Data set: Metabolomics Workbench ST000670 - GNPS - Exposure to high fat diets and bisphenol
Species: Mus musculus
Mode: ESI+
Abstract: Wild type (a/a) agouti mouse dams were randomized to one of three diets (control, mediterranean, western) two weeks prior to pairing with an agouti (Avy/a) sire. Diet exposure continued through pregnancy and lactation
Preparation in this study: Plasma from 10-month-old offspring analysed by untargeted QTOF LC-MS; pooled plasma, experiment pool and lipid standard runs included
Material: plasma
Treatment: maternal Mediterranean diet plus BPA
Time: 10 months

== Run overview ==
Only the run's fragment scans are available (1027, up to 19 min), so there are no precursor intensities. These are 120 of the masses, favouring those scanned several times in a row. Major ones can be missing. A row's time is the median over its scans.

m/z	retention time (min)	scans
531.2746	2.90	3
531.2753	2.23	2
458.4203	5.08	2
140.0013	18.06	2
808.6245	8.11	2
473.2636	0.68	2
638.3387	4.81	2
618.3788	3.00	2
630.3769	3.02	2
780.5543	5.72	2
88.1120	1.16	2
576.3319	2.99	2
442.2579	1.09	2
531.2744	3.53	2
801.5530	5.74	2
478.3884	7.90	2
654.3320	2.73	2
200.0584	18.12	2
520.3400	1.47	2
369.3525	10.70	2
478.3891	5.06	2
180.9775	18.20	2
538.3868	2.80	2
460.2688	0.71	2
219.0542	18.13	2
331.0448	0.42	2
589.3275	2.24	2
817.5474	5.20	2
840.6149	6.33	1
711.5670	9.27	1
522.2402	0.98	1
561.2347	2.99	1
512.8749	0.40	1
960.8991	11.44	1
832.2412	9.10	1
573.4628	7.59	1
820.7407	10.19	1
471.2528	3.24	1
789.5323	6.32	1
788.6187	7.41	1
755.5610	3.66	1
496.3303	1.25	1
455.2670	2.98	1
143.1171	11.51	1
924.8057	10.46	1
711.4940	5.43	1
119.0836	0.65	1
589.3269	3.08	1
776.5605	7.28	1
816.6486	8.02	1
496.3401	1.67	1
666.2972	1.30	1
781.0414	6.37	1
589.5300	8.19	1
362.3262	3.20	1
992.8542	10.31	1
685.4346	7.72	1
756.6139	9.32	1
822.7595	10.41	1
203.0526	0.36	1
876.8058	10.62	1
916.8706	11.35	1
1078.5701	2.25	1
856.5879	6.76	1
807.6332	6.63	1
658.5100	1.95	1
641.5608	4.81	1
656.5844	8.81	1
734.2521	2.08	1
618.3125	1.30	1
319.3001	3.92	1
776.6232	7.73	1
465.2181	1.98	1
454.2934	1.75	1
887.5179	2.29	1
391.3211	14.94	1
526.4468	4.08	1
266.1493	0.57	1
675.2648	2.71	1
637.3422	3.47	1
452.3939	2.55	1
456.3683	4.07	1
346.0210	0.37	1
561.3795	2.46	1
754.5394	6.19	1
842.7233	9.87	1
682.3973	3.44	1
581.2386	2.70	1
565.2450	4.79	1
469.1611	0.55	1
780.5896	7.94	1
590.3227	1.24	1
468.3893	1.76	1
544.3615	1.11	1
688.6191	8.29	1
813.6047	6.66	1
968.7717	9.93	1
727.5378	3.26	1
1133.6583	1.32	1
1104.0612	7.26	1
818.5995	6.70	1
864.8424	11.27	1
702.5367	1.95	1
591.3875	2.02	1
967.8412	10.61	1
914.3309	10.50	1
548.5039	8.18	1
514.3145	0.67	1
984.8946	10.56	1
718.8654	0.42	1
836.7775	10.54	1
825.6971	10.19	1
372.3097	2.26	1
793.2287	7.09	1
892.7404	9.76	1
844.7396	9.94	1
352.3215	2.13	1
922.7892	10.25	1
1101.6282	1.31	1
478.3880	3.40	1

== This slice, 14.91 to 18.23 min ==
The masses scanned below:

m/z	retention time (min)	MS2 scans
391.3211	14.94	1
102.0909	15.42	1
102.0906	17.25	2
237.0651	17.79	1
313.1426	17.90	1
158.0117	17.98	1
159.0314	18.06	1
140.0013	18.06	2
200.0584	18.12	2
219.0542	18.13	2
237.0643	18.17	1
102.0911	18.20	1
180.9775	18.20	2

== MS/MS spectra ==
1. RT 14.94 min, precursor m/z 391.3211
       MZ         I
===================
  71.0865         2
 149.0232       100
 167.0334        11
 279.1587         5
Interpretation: C25H43O3+; most likely C25H42O3 as [M+H]+. No structure assigned.

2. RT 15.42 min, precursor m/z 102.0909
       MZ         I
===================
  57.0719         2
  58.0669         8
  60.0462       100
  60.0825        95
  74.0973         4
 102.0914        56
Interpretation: Tentative composition C5H12NO+.

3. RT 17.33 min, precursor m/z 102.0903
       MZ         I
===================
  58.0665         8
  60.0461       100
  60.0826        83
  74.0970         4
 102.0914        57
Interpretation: Tentative composition C5H12NO+.

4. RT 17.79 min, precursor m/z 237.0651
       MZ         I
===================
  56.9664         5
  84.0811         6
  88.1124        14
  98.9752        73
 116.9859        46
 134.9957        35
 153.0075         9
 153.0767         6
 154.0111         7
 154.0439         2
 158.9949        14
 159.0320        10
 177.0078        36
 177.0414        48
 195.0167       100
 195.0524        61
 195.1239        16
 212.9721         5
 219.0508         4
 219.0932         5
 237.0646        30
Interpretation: Likely metal adduct ion.

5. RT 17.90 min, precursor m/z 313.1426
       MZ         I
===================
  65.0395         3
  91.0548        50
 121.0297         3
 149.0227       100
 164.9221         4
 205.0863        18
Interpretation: Candidate ion formulas, none certain: C19H21O4+ 0.62; C12H26O7P+ 0.19. If right, neutral C19H20O4, [M+H]+. Assuming C19H21O4+: assigned product ions: 205.0863 C12H13O3+, 149.0227 C8H5O3+, 91.0548 C7H7+.

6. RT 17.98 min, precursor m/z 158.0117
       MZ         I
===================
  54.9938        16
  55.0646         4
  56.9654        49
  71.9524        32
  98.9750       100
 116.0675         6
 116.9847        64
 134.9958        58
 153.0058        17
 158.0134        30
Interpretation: Likely inorganic or metal-containing ion.

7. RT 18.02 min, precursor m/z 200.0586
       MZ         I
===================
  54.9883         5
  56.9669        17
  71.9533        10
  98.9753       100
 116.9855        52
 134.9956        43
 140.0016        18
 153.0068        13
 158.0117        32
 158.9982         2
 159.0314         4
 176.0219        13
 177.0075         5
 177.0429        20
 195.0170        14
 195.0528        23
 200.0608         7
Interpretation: Probably not a sample metabolite as such: calcium adduct ion, CaC7H14NO3+.

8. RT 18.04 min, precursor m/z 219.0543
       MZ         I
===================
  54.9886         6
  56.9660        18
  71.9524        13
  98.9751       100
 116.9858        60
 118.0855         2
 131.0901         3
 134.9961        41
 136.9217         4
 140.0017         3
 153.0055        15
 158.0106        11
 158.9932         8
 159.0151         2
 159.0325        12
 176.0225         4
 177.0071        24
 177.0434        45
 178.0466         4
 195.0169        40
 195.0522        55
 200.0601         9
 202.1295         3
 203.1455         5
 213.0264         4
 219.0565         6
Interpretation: Neutral losses: C2H2O to 177.0434, C3H6 to 177.0071, C2H4O2 to 159.0325.

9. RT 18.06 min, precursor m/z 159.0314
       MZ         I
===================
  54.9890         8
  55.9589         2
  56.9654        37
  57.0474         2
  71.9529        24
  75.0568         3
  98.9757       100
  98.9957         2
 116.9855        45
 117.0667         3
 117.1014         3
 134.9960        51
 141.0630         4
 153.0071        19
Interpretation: Likely inorganic or metal-containing ion.

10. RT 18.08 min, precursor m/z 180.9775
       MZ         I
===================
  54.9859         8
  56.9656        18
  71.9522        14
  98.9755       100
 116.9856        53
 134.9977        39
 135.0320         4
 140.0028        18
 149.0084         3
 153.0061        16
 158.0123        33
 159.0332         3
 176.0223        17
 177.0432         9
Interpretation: Probably not a sample metabolite as such: calcium adduct ion, CaC4H6O4Na+.

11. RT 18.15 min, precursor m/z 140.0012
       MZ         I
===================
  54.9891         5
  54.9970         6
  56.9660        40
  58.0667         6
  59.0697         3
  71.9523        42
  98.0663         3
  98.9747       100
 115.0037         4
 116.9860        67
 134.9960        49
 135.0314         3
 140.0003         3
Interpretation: Likely inorganic or metal-containing ion.

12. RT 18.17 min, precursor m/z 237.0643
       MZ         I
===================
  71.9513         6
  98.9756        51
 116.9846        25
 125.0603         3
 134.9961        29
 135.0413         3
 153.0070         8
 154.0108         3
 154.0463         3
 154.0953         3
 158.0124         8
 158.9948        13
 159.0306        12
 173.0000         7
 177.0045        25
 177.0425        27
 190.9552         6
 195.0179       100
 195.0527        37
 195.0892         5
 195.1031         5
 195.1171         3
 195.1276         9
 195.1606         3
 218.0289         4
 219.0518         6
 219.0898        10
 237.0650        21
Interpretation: Likely metal adduct ion.

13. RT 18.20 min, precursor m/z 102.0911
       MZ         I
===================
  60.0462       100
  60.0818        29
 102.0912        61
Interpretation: Tentative composition C5H12NO+.

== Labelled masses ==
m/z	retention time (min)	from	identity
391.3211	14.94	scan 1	probably C25H42O3 [M+H]+
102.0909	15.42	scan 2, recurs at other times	tentatively C5H12NO+ (perhaps background, or a peak's tail)
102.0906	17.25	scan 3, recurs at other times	tentatively C5H12NO+ (perhaps background, or a peak's tail)
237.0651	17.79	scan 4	probably a metal adduct ion
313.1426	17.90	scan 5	unknown
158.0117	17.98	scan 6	probably an inorganic or metal-containing ion
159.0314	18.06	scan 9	probably an inorganic or metal-containing ion
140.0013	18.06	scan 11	probably an inorganic or metal-containing ion
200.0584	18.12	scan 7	probably a calcium adduct ion
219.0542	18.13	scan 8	unknown
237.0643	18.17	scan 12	probably a metal adduct ion
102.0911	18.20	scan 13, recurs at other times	tentatively C5H12NO+ (perhaps background, or a peak's tail)
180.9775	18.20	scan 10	probably a calcium adduct ion